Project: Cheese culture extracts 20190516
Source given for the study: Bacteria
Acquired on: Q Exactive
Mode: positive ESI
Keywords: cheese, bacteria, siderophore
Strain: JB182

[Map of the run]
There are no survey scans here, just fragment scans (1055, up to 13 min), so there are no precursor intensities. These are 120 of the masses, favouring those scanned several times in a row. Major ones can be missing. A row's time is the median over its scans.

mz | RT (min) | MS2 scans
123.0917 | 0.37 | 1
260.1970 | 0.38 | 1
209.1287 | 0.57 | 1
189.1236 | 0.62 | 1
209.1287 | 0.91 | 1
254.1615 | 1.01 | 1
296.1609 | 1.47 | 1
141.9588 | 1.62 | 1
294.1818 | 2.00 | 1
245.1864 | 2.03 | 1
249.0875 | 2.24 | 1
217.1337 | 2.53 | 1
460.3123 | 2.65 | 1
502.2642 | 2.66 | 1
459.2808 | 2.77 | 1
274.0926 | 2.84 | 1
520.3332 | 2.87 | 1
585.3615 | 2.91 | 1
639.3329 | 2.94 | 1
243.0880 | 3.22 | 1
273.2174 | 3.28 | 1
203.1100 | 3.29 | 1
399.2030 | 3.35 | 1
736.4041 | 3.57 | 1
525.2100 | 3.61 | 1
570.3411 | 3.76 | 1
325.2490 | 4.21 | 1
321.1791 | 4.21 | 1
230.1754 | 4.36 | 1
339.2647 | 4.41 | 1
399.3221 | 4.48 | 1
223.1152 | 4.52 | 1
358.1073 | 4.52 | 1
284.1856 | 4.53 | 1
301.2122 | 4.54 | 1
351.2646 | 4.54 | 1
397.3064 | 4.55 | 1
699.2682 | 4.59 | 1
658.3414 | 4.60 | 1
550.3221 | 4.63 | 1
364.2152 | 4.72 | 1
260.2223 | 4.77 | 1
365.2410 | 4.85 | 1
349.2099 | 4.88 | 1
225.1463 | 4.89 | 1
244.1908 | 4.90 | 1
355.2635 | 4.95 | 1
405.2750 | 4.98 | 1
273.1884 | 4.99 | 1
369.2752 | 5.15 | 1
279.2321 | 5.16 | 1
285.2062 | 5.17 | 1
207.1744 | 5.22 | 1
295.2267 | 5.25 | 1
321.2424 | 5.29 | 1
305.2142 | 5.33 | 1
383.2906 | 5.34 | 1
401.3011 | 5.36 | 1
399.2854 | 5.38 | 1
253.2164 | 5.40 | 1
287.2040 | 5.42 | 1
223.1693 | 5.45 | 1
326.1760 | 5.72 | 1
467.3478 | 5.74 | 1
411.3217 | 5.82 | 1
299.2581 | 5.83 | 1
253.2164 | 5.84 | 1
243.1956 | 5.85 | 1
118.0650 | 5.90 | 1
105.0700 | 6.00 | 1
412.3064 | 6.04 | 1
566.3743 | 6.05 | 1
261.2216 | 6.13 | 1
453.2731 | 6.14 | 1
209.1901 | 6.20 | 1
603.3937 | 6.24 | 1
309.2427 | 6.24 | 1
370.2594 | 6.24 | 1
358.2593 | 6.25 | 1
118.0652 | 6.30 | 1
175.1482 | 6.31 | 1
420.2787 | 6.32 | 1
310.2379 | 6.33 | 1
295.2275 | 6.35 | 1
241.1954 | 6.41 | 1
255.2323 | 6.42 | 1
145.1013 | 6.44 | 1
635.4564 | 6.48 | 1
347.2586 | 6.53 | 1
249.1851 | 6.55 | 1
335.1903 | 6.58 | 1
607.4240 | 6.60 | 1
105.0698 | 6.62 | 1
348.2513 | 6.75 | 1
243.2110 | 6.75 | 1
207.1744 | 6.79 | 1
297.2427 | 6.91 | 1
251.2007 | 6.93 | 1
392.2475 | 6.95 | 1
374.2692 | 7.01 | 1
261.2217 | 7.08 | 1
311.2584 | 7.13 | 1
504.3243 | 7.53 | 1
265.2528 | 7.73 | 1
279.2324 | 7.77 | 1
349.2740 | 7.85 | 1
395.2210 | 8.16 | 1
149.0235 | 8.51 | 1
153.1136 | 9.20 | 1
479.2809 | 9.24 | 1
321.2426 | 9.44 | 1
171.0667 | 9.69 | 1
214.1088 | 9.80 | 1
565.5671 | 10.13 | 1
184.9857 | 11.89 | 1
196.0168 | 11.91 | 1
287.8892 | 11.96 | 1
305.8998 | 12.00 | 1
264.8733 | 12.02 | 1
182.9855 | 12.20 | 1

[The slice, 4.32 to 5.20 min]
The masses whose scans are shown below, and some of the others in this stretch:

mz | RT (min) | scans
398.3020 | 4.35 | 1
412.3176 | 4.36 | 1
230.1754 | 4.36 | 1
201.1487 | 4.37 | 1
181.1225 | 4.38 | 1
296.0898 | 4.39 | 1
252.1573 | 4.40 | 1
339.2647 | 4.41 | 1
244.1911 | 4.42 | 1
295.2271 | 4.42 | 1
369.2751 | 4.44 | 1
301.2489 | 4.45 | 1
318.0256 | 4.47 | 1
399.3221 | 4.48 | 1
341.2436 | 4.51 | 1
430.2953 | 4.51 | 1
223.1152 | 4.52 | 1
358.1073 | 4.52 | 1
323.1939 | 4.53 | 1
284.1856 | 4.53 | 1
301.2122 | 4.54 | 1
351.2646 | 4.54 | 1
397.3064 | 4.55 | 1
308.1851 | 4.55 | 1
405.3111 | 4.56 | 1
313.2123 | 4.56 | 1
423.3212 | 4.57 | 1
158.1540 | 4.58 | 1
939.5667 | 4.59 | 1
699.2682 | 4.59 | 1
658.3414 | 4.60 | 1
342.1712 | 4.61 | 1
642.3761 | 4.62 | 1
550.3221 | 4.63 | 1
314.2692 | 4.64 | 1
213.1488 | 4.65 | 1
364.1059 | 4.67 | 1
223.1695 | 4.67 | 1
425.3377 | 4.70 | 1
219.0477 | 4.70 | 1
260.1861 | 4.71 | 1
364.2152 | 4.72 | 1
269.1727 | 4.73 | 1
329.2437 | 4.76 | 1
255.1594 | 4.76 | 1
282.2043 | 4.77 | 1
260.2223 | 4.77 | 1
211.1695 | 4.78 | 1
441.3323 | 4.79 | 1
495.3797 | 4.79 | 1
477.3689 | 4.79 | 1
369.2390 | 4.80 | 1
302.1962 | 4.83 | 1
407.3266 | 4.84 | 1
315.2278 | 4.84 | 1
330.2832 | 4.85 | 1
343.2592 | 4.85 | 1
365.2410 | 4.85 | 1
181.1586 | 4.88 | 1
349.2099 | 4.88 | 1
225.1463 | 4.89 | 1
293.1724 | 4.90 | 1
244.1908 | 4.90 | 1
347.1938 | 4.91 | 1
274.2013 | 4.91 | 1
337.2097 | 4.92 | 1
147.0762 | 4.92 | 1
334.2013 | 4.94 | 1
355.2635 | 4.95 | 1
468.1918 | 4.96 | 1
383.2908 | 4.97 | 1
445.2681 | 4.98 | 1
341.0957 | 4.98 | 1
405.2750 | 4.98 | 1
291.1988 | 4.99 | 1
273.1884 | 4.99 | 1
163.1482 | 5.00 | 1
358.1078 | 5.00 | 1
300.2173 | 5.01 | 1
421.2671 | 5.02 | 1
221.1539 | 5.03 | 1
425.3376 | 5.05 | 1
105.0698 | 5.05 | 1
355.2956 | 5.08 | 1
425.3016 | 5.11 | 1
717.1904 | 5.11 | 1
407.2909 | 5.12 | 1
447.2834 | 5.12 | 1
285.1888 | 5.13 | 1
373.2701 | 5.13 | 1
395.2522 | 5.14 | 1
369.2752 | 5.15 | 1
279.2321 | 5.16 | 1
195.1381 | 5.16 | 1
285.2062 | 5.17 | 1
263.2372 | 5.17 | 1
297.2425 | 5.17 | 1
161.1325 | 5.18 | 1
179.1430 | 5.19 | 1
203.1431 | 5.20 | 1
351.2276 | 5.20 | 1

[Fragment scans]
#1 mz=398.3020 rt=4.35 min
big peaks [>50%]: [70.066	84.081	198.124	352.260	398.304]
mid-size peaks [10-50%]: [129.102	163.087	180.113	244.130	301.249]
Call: Tentative composition C21H40N3O4+. (p = 0.80).
Peaks:
  70.066 C4H8N+
  84.081 C5H10N+
  129.102 C6H13N2O+
  163.087 C9H11N2O+
  180.113 C9H14N3O+
  198.124 C9H16N3O2+
  244.130 C10H18N3O4+
  301.249 C16H33N2O3+
  352.260 C19H34N3O3+
  398.304 C21H40N3O4+ precursor

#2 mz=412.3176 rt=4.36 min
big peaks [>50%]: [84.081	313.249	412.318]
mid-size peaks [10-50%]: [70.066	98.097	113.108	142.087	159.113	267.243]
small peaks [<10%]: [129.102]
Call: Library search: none. Formula candidates: C22H42N3O4+, score 0.84. Top candidate: [M+H]+ of C22H41N3O4. If C22H42N3O4+: assigned ions: 313.249 C17H33N2O3+, 267.243 C16H31N2O+, 159.113 C7H15N2O2+, 142.087 C7H12NO2+, 129.102 C6H13N2O+, 113.108 C6H13N2+, 98.097 C6H12N+, 84.081 C5H10N+, 70.066 C4H8N+.

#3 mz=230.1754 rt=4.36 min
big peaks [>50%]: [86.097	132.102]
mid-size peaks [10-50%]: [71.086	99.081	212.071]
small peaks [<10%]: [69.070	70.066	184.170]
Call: C12H24NO3+; most likely C12H23NO3 as [M+H]+. No structure assigned. (p = 0.97). Likely class: Carboxylic acids and derivatives.
Peaks:
  71.086 C5H11+
  86.097 C5H12N+
  99.081 C6H11O+
  132.102 C6H14NO2+
  184.170 C11H22NO+

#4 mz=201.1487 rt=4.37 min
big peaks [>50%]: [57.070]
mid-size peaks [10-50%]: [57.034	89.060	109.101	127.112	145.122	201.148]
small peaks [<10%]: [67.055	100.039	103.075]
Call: Ion formula C11H21O3+; adduct and structure open. (p = 1.00).
Peaks:
  57.034 C3H5O+
  57.070 C4H9+
  67.055 C5H7+
  103.075 C5H11O2+
  109.101 C8H13+
  127.112 C8H15O+
  145.122 C8H17O2+
  201.148 C11H21O3+ precursor

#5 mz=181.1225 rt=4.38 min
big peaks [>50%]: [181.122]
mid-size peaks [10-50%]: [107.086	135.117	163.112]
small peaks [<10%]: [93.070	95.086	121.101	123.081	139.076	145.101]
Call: Neutral formula C11H16O2 ([M+H]+); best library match Dihydroactinidiolide, SMILES CC1(C)CCCC2(C)OC(=O)C=C12.
Peaks:
  93.070 C7H9+
  95.086 C7H11+
  107.086 C8H11+
  121.101 C9H13+
  123.081 C8H11O+
  135.117 C10H15+
  139.076 C8H11O2+
  145.101 C11H13+
  163.112 C11H15O+
  181.122 C11H17O2+ precursor

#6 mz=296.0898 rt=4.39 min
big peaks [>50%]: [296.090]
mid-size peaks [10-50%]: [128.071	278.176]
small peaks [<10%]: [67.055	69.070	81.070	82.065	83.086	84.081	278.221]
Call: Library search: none. Formula candidates: C10H19NO7P+, score 0.32. Fragments with one fitting formula: 128.071 C6H10NO2+, 84.081 C5H10N+, 83.086 C6H11+, 82.065 C5H8N+, 81.070 C6H9+, 69.070 C5H9+, 67.055 C5H7+.

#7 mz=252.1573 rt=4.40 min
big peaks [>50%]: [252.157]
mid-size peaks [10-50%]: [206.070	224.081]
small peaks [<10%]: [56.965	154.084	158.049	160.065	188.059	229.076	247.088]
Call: Comes out with scan 3, and together they fit one molecule, C12H23NO3, as [M+H]+ there and [M+Na]+ here. That would make the ion C12H23NNaO3+.

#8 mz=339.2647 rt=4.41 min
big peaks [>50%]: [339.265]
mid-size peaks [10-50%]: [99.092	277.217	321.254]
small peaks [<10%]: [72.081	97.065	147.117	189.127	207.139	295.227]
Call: Tentative composition C19H35N2O3+. (p = 0.69).
Peaks:
  72.081 C4H10N+
  97.065 C6H9O+
  99.092 C5H11N2+
  147.117 C11H15+
  207.139 C13H19O2+
  277.217 C18H29O2+
  295.227 C18H31O3+
  321.254 C19H33N2O2+
  339.265 C19H35N2O3+ precursor

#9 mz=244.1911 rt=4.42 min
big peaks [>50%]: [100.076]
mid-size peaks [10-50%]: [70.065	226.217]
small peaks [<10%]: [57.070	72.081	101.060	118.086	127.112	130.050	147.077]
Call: Level 3: related to the [M+H]+ ion of C10:0 N-Acyl 5-aminovaleric acid, CCCCCCCCCC(=O)NCCCCC(=O)O, with -C2H4 (-28.0313 Da). Formula C13H25NO3, [M+H]+. Likely change: C2H4 fewer (chain two carbons shorter). The scaffold is a hypothesis.
Peaks:
  57.070 C4H9+
  100.076 C5H10NO+
  101.060 C5H9O2+
  118.086 C5H12NO2+
  127.112 C8H15O+

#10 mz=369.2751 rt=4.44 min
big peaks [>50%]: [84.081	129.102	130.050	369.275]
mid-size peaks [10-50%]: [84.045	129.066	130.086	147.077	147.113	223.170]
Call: C20H37N2O4+; most likely C20H36N2O4 as [M+H]+. No structure assigned. (p = 0.73). Likely class: Carboxylic acids and derivatives.
Peaks:
  84.045 C4H6NO+
  84.081 C5H10N+
  129.066 C5H9N2O2+
  129.102 C6H13N2O+
  130.050 C5H8NO3+
  130.086 C6H12NO2+
  147.077 C5H11N2O3+
  147.113 C6H15N2O2+
  223.170 C14H23O2+
  369.275 C20H37N2O4+ precursor

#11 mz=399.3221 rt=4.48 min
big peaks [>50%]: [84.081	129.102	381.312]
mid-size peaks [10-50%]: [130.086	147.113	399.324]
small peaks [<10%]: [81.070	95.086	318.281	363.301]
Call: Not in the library, but it fragments like 3-hydroxytetradecanoyl lysine (CCCCCCCCCCCC(O)CC(=O)NC(CCCCN)C(=O)O) offset by +26.0157 = +C2H2. That gives C22H42N2O4 ([M+H]+). Reads as C2H2 more (two carbons and a double bond).
Peaks:
  81.070 C6H9+
  84.081 C5H10N+
  95.086 C7H11+
  129.102 C6H13N2O+
  130.086 C6H12NO2+
  147.113 C6H15N2O2+
  363.301 C22H39N2O2+
  381.312 C22H41N2O3+
  399.324 C22H43N2O4+ precursor

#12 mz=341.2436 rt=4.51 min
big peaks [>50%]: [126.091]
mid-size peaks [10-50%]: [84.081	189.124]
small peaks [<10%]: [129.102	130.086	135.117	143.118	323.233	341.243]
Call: C18H33N2O4+; most likely C18H32N2O4 as [M+H]+. No structure assigned. (p = 0.99). Likely class: Carboxylic acids and derivatives.
Peaks:
  84.081 C5H10N+
  126.091 C7H12NO+
  143.118 C7H15N2O+
  189.124 C8H17N2O3+
  341.243 C18H33N2O4+ precursor

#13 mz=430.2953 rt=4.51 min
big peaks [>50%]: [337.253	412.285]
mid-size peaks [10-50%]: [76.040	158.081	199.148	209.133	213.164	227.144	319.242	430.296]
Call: [M+H-2H2O]+ of glycocholic acid (C26H43NO6); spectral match. CC(CCC(=O)NCC(=O)O)C1CCC2C3C(O)CC4CC(O)CCC4(C)C3CC(O)C12C.
Peaks:
  76.040 C2H6NO2+
  158.081 C7H12NO3+ from *C(C)CCC(=O)NCC(=O)O
  199.148 C15H19+
  209.133 C16H17+
  213.164 C16H21+
  227.144 C16H19O+
  319.242 C24H31+
  337.253 C24H33O+
  412.285 C26H38NO3+
  430.296 C26H40NO4+ precursor

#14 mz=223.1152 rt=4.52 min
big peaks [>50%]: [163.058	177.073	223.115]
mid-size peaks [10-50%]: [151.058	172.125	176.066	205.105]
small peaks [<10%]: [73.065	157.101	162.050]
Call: Ion formula C13H19OS+; adduct and structure open. (p = 1.00). Likely class: Thiophenols.
Peaks:
  73.065 C4H9O+
  151.058 C9H11S+
  157.101 C12H13+
  163.058 C10H11S+
  172.125 C13H16+•
  176.066 C11H12S+•
  177.073 C11H13S+
  205.105 C13H17S+
  223.115 C13H19OS+ precursor

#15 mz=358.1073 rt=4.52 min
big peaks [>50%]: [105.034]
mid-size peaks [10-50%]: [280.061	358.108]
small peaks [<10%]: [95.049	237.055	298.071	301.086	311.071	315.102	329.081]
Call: Tentative composition C22H16NO4+. (p = 0.57).
Peaks:
  105.034 C7H5O+
  237.055 C15H9O3+
  280.061 C16H10NO4+
  301.086 C20H13O3+
  311.071 C21H11O3+
  315.102 C21H15O3+
  329.081 C21H13O4+
  358.108 C22H16NO4+ precursor

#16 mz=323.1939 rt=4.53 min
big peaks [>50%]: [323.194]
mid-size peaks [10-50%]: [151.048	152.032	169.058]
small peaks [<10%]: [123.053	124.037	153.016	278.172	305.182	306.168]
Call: C15H28N2NaO4+; most likely C15H28N2O4 as [M+Na]+. No structure assigned. (p = 1.00). Likely class: Carboxylic acids and derivatives.
Peaks:
  123.053 C4H8N2NaO+
  124.037 C4H7NNaO2+
  151.048 C5H8N2NaO2+
  152.032 C5H7NNaO3+
  153.016 C5H6NaO4+
  169.058 C5H10N2NaO3+
  278.172 C14H25NNaO3+
  306.168 C15H25NNaO4+
  323.194 C15H28N2NaO4+ precursor

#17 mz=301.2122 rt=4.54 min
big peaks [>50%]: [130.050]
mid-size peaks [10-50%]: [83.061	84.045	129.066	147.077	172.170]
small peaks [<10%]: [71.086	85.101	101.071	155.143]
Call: Appears at about the same time as scan 16, and together they fit one molecule, C15H28N2O4, as [M+Na]+ there and [M+H]+ here. Gln-C10:0, C15H28N2O4, [M+H]+, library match (level 2). SMILES C(CC(N)=O)C(NC(=O)CCCCCCCCC)C(=O)O.
Peaks:
  71.086 C5H11+ from *CCCCC
  83.061 C4H7N2+
  84.045 C4H6NO+
  85.101 C6H13+ from *CCCCCC
  101.071 C4H9N2O+
  129.066 C5H9N2O2+
  130.050 C5H8NO3+ from *C(CCC(N)=O)C(=O)O
  147.077 C5H11N2O3+ from *NC(CCC(N)=O)C(=O)O
  155.143 C10H19O+ from *C(=O)CCCCCCCCC
  172.170 C10H22NO+ from *NC(=O)CCCCCCCCC

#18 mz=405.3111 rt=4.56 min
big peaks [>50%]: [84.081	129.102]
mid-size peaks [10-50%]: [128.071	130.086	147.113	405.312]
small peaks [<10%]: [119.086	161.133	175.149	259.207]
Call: C24H40N2O3, seen as [M+H]+: FA 18:4 amide of lysine. The chain is known only by its carbons and double bonds. Compound class: N-acyl amide.
Peaks:
  84.081 C5H10N+
  119.086 C9H11+
  128.071 C6H10NO2+
  129.102 C6H13N2O+
  130.086 C6H12NO2+
  147.113 C6H15N2O2+
  161.133 C12H17+
  175.149 C13H19+
  259.207 C18H27O+
  405.312 C24H41N2O3+ precursor

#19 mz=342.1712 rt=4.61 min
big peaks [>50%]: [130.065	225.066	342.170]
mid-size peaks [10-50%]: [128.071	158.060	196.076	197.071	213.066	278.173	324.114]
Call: Tentative composition C20H24NO4+.

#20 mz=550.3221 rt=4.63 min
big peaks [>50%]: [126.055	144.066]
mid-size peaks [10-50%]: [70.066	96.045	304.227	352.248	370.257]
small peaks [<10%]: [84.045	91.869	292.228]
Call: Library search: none. No confident formula. Losses from the precursor: C6H12O6 to 370.257. Fragments with one fitting formula: 144.066 C6H10NO3+, 126.055 C6H8NO2+, 96.045 C5H6NO+, 84.045 C4H6NO+, 70.066 C4H8N+.

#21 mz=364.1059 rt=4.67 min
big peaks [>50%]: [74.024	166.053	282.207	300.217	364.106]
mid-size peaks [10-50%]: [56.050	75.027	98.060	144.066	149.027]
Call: C21H15N3NaO2+; most likely C21H15N3O2 as [M+Na]+. No structure assigned. This ion alone may not settle the call. (p = 0.89).
Peaks:
  56.050 C3H6N+
  74.024 C2H4NO2+
  98.060 C5H8NO+
  166.053 C11H6N2+•
  364.106 C21H15N3NaO2+ precursor

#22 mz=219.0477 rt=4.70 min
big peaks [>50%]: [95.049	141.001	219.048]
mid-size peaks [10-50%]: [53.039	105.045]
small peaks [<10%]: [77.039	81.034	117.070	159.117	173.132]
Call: [M+H]+ of C12H10O2S, probably Diphenylsulfone, O=S(=O)(c1ccccc1)c1ccccc1. (p = 0.90). Likely class: Benzene and substituted derivatives.
Candidates for C12H10O2S [M+H]+, with the chance of each:
  Diphenylsulfone, O=S(=O)(c1ccccc1)c1ccccc1 (90%)
  something else (10%)
Peaks:
  53.039 C4H5+
  77.039 C6H5+ phenyl
  95.049 C6H7O+
  141.001 C6H5O2S+ from *S(=O)(=O)c1ccccc1
  219.048 C12H11O2S+ precursor

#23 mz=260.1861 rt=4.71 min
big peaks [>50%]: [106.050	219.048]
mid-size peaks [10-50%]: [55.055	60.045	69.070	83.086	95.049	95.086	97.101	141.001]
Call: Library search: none. No confident formula. Fragments with one fitting formula: 106.050 C3H8NO3+, 97.101 C7H13+, 95.086 C7H11+, 83.086 C6H11+, 69.070 C5H9+, 60.045 C2H6NO+, 55.055 C4H7+.

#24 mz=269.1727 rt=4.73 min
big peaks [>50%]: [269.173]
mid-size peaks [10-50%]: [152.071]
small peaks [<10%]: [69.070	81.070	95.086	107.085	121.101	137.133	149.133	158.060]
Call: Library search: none. No confident formula. Fragments with one fitting formula: 107.085 C8H11+, 69.070 C5H9+.

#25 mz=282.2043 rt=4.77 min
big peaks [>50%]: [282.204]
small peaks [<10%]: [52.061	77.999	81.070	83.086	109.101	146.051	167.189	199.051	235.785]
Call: Ion formula C14H29NNaO3+; adduct and structure open. This ion alone may not settle the call.

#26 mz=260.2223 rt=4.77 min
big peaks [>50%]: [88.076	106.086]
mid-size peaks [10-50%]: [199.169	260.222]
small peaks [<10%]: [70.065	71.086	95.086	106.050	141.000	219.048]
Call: [M+H]+ of C14H29NO3, probably N,N-bis(2-hydroxyethyl)decanamide, CCCCCCCCCC(=O)N(CCO)CCO. (p = 0.76). Likely class: Fatty Acyls.
Candidates for C14H29NO3 [M+H]+, with the chance of each:
  N,N-bis(2-hydroxyethyl)decanamide, CCCCCCCCCC(=O)N(CCO)CCO (76%)
  something else (24%)
Peaks:
  70.065 C4H8N+
  88.076 C4H10NO+
  106.086 C4H12NO2+ from *N(CCO)CCO
  199.169 C12H23O2+
  260.222 C14H30NO3+ precursor

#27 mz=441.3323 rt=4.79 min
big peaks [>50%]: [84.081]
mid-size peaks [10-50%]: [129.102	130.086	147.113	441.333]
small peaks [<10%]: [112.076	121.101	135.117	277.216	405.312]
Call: C24H45N2O5+; most likely C24H44N2O5 as [M+H]+. No structure assigned. (p = 0.87). Likely class: Carboxylic acids and derivatives.
Peaks:
  84.081 C5H10N+
  129.102 C6H13N2O+
  130.086 C6H12NO2+
  147.113 C6H15N2O2+
  405.312 C24H41N2O3+
  441.333 C24H45N2O5+ precursor

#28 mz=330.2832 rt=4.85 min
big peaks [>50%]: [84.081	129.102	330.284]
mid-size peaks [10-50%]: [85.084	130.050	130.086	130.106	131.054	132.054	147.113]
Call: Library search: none. No confident formula. Fragments with one fitting formula: 130.086 C6H12NO2+, 130.050 C5H8NO3+, 129.102 C6H13N2O+, 84.081 C5H10N+. Often a marker: 84.081 (lysine or pipecolate immonium); isomers are possible.

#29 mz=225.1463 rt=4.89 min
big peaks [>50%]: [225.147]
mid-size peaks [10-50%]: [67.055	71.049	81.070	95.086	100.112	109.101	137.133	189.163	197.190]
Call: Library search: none. No confident formula. Fragments with one fitting formula: 100.112 C6H14N+, 71.049 C4H7O+.

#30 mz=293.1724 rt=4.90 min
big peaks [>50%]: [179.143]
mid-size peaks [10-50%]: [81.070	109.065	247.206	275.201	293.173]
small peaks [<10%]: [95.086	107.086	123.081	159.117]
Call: Tentative composition C15H26NaO4+. This ion alone may not settle the call. (p = 0.83).
Peaks:
  81.070 C6H9+
  95.086 C7H11+
  107.086 C8H11+
  109.065 C7H9O+
  123.081 C8H11O+
  159.117 C12H15+
  179.143 C12H19O+
  293.173 C15H26NaO4+ precursor

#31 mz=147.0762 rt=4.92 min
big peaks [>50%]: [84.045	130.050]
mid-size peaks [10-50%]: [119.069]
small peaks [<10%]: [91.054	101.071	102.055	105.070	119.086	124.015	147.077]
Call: Tentatively Glutamine, NC(=O)CCC(N)C(=O)O (C5H10N2O3, [M+H]+). (p = 0.52).
Candidates for C5H10N2O3 [M+H]+, with the chance of each:
  Glutamine, NC(=O)CCC(N)C(=O)O (52%)
  something else (48%)
Peaks:
  84.045 C4H6NO+
  101.071 C4H9N2O+
  130.050 C5H8NO3+
  147.077 C5H11N2O3+ precursor

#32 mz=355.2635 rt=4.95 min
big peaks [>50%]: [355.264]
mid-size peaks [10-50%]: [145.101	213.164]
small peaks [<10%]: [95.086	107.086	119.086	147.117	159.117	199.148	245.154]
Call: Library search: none. No confident formula. Fragments with one fitting formula: 159.117 C12H15+, 147.117 C11H15+, 145.101 C11H13+, 119.086 C9H11+, 107.086 C8H11+, 95.086 C7H11+.

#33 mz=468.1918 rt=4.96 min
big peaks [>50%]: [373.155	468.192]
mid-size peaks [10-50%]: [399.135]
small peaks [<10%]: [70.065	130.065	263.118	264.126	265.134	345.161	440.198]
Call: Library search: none. Formula candidates: C28H26N3O4+, score 0.65. Top candidate: [M+H]+ of C28H25N3O4. If C28H26N3O4+: fragment formulas: 440.198 C27H26N3O3+, 399.135 C24H19N2O4+, 373.155 C23H21N2O3+, 345.161 C22H21N2O2+, 265.134 C17H17N2O+, 130.065 C9H8N+.

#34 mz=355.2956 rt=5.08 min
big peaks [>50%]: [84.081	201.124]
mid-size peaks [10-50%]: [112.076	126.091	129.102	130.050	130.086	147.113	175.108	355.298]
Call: C20H39N2O3+; most likely C20H38N2O3 as [M+H]+. No structure assigned. (p = 0.88). Likely class: Carboxylic acids and derivatives.
Peaks:
  84.081 C5H10N+
  112.076 C6H10NO+
  126.091 C7H12NO+
  129.102 C6H13N2O+
  130.050 C5H8NO3+
  130.086 C6H12NO2+
  147.113 C6H15N2O2+
  175.108 C7H15N2O3+
  201.124 C9H17N2O3+
  355.298 C20H39N2O3+ precursor

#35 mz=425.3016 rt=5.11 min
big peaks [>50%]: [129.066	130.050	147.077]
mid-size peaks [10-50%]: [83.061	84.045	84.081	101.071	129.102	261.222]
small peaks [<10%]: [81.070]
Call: C23H41N2O5+; most likely C23H40N2O5 as [M+H]+. No structure assigned. (p = 0.90). Likely class: Carboxylic acids and derivatives.
Peaks:
  81.070 C6H9+
  83.061 C4H7N2+
  84.045 C4H6NO+
  84.081 C5H10N+
  101.071 C4H9N2O+
  129.066 C5H9N2O2+
  129.102 C6H13N2O+
  130.050 C5H8NO3+
  147.077 C5H11N2O3+
  261.222 C18H29O+

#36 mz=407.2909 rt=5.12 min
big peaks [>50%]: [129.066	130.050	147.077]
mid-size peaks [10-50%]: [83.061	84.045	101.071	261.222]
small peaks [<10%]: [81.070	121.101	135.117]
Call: Elutes with scan 35, and together they fit one molecule, C23H40N2O5, as [M+H]+ there and [M+H-H2O]+ here. Going by this scan only: C23H38N2O4, seen as [M+H]+: FA 18:3 amide of glutamine. The chain is known only by its carbons and double bonds. (N-acyl amide).
Peaks:
  81.070 C6H9+
  83.061 C4H7N2+
  84.045 C4H6NO+
  101.071 C4H9N2O+
  121.101 C9H13+
  129.066 C5H9N2O2+
  130.050 C5H8NO3+
  135.117 C10H15+
  147.077 C5H11N2O3+
  261.222 C18H29O+

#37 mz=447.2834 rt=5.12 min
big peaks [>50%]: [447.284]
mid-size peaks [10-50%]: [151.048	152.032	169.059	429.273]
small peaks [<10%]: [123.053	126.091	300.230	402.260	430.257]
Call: Comes out with scan 35, and the two masses fit one molecule, C23H40N2O5, as [M+H]+ there and [M+Na]+ here. So this ion is probably C23H40N2NaO5+.
Peaks:
  123.053 C4H8N2NaO+
  126.091 C7H12NO+
  151.048 C5H8N2NaO2+
  152.032 C5H7NNaO3+
  169.059 C5H10N2NaO3+
  300.230 C18H31NNaO+
  429.273 C23H38N2NaO4+
  430.257 C23H37NNaO5+
  447.284 C23H40N2NaO5+ precursor

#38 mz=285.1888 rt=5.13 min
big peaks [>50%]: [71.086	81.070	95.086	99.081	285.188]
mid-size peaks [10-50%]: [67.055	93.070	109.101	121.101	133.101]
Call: Tentative composition C16H29O2S+. This ion alone may not settle the call. (p = 0.66).
Peaks:
  67.055 C5H7+
  71.086 C5H11+
  81.070 C6H9+
  93.070 C7H9+
  95.086 C7H11+
  99.081 C6H11O+
  109.101 C8H13+
  121.101 C9H13+
  133.101 C10H13+
  285.188 C16H29O2S+ precursor

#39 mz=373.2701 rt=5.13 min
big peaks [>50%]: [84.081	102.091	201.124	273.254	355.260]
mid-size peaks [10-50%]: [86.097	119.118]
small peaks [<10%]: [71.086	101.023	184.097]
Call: C19H37N2O5+; most likely C19H36N2O5 as [M+H]+. No structure assigned. (p = 0.99). Likely class: Fatty Acyls.
Candidates for C19H36N2O5 [M+H]+, with the chance of each:
  CCCCCCCCCC(=O)NCCCCCN(O)C(=O)CCC(=O)O (in silico) (17%)
  something else (83%)
Peaks:
  71.086 C5H11+
  84.081 C5H10N+
  86.097 C5H12N+
  101.023 C4H5O3+
  102.091 C5H12NO+
  119.118 C5H15N2O+
  184.097 C9H14NO3+
  201.124 C9H17N2O3+
  273.254 C15H33N2O2+
  355.260 C19H35N2O4+

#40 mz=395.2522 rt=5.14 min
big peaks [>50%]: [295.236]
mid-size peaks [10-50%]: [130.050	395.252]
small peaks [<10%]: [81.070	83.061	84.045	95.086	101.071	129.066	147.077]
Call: Comes out with scan 39, and together they fit one molecule, C19H36N2O5, as [M+H]+ there and [M+Na]+ here. The ion is then C19H36N2NaO5+.
Peaks:
  84.045 C4H6NO+
  129.066 C5H9N2O2+
  130.050 C5H8NO3+
  147.077 C5H11N2O3+
  295.236 C15H32N2NaO2+
  395.252 C19H36N2NaO5+ precursor

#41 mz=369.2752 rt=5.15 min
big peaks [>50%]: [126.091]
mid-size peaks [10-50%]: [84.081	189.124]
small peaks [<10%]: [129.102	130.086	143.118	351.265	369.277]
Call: C20H37N2O4+; most likely C20H36N2O4 as [M+H]+. No structure assigned. (p = 0.87).
Peaks:
  84.081 C5H10N+
  126.091 C7H12NO+
  143.118 C7H15N2O+
  189.124 C8H17N2O3+
  369.277 C20H37N2O4+ precursor

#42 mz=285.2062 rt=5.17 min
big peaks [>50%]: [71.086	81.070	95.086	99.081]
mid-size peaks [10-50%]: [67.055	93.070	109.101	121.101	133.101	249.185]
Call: Ion formula C16H29O4+; adduct and structure open. (p = 0.99).
Peaks:
  67.055 C5H7+
  71.086 C5H11+
  81.070 C6H9+
  93.070 C7H9+
  95.086 C7H11+
  99.081 C6H11O+
  109.101 C8H13+
  121.101 C9H13+
  133.101 C10H13+
  249.185 C16H25O2+

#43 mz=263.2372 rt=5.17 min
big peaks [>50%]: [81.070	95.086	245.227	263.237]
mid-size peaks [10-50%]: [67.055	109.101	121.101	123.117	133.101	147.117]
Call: [M+H-H2O]+ of FA 18:2, C18H32O2; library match, given at the level the spectrum supports. The chain is known only by its carbons and double bonds.
Peaks:
  81.070 C6H9+
  95.086 C7H11+
  109.101 C8H13+
  121.101 C9H13+
  123.117 C9H15+
  133.101 C10H13+
  147.117 C11H15+
  245.227 C18H29+
  263.237 C18H31O+ precursor

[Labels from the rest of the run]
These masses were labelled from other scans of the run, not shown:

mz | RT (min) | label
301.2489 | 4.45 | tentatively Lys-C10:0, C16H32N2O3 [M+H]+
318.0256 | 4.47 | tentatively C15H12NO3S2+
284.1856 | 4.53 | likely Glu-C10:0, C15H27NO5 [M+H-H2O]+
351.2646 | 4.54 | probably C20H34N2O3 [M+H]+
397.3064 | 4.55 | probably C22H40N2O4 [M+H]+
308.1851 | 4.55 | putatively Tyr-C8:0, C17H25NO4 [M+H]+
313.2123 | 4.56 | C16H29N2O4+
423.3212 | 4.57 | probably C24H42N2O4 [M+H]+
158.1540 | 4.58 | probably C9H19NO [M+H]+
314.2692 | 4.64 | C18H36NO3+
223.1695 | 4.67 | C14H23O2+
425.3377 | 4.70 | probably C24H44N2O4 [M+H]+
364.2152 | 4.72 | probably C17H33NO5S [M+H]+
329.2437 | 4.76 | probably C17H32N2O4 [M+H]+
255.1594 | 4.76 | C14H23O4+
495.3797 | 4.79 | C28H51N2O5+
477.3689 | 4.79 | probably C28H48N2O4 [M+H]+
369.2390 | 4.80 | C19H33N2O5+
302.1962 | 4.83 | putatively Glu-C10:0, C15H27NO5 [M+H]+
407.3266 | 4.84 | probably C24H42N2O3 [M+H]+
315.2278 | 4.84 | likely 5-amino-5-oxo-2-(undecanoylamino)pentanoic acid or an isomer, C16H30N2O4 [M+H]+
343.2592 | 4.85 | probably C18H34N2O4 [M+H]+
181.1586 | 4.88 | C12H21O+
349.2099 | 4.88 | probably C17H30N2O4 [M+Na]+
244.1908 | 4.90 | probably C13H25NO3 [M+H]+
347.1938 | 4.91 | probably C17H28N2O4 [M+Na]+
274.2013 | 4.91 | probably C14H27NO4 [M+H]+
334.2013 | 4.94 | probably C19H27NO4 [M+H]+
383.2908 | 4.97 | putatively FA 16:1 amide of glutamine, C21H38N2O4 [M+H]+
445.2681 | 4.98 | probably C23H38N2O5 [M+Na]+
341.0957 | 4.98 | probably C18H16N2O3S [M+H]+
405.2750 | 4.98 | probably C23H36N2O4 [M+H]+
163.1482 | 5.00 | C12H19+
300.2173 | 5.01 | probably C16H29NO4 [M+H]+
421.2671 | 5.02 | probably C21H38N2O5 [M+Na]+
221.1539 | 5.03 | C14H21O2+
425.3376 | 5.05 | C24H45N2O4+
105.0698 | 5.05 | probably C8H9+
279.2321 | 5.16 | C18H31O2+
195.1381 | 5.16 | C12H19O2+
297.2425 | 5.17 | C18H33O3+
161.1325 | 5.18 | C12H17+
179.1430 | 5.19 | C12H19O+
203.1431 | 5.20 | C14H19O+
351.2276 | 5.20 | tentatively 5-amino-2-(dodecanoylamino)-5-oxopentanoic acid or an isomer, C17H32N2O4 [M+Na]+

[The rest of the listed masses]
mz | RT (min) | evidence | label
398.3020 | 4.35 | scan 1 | tentatively C21H40N3O4+
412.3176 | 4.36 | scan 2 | unknown
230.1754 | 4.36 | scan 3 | probably C12H23NO3 [M+H]+
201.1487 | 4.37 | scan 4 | C11H21O3+
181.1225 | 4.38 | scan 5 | putatively Dihydroactinidiolide, C11H16O2 [M+H]+
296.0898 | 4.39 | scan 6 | unknown
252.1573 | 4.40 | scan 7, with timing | probably [M+Na]+ of the molecule that gives 230.1754 (C12H23NO3)
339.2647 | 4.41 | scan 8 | tentatively C19H35N2O3+
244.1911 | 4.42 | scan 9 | probably C13H25NO3 [M+H]+
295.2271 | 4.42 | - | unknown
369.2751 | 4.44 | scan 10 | probably C20H36N2O4 [M+H]+
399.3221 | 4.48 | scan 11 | probably C22H42N2O4 [M+H]+
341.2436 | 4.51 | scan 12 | probably C18H32N2O4 [M+H]+
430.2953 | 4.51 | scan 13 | putatively glycocholic acid, C26H43NO6 [M+H-2H2O]+
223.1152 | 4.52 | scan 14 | C13H19OS+
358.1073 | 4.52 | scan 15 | tentatively C22H16NO4+
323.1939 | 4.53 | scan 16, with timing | probably [M+Na]+ of the molecule that gives 301.2122 (putatively Gln-C10:0)
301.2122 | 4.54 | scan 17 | putatively Gln-C10:0, C15H28N2O4 [M+H]+
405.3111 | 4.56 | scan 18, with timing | putatively FA 18:4 amide of lysine, C24H40N2O3 [M+H]+, though it may just be [M+H-H2O]+ of the molecule that gives 423.3212 (C24H42N2O4)
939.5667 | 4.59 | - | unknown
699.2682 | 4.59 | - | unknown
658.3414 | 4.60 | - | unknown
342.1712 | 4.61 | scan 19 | tentatively C20H24NO4+
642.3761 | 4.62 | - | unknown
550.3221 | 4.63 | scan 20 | unknown
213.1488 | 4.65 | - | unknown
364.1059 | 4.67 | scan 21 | probably C21H15N3O2 [M+Na]+
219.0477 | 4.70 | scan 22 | likely Diphenylsulfone, C12H10O2S [M+H]+, usually a lab contaminant
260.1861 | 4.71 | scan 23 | unknown
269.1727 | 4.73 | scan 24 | unknown
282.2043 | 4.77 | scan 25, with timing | probably [M+Na]+ of the molecule that gives 260.2223 (likely N,N-bis(2-hydroxyethyl)decanamide), usually a lab contaminant
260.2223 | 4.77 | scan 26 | likely N,N-bis(2-hydroxyethyl)decanamide, C14H29NO3 [M+H]+, usually a lab contaminant
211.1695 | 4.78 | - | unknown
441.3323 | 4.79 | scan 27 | probably C24H44N2O5 [M+H]+
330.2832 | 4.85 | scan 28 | unknown
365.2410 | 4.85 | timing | probably [M+Na]+ of the molecule that gives 343.2592 (C18H34N2O4)
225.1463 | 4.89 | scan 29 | unknown
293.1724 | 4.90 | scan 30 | tentatively C15H26NaO4+
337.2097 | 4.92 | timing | probably [M+Na]+ of the molecule that gives 315.2278 (C16H30N2O4)
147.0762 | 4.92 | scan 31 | tentatively Glutamine, C5H10N2O3 [M+H]+
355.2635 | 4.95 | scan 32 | unknown
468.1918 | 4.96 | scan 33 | unknown
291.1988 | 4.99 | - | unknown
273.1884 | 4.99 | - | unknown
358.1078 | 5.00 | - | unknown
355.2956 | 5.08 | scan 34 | probably C20H38N2O3 [M+H]+
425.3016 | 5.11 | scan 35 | probably C23H40N2O5 [M+H]+
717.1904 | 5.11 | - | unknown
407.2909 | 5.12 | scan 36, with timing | putatively FA 18:3 amide of glutamine, C23H38N2O4 [M+H]+, though it may just be [M+H-H2O]+ of the molecule that gives 425.3016 (C23H40N2O5)
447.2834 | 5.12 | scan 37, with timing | probably [M+Na]+ of the molecule that gives 425.3016 (C23H40N2O5)
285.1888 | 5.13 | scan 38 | tentatively C16H29O2S+
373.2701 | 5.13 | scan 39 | probably C19H36N2O5 [M+H]+
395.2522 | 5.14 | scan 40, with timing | probably [M+Na]+ of the molecule that gives 373.2701 (C19H36N2O5)
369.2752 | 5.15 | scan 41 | probably C20H36N2O4 [M+H]+
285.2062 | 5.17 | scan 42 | C16H29O4+
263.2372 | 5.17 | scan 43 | putatively FA 18:2, C18H32O2 [M+H-H2O]+

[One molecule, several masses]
- At 4.36 min, 2 masses probably come from one molecule, C12H23NO3: 230.1754 [M+H]+ and 252.1573 [M+Na]+.
- At 4.54 min, 2 masses probably come from one molecule, putatively Gln-C10:0 (C15H28N2O4): 301.2122 [M+H]+ and 323.1939 [M+Na]+.
- At 4.77 min, 2 masses probably come from one molecule, likely N,N-bis(2-hydroxyethyl)decanamide (C14H29NO3), usually a lab contaminant: 260.2223 [M+H]+ and 282.2043 [M+Na]+.
- At 4.84 min, 2 masses probably come from one molecule, likely 5-amino-5-oxo-2-(undecanoylamino)pentanoic acid or an isomer (C16H30N2O4): 315.2278 [M+H]+ and 337.2097 [M+Na]+.
- At 4.85 min, 2 masses probably come from one molecule, C18H34N2O4: 343.2592 [M+H]+ and 365.2410 [M+Na]+.
- At 5.11 min, 2 masses probably come from one molecule, C23H40N2O5: 425.3016 [M+H]+ and 447.2834 [M+Na]+.
- At 5.13 min, 2 masses probably come from one molecule, C19H36N2O5: 373.2701 [M+H]+ and 395.2522 [M+Na]+.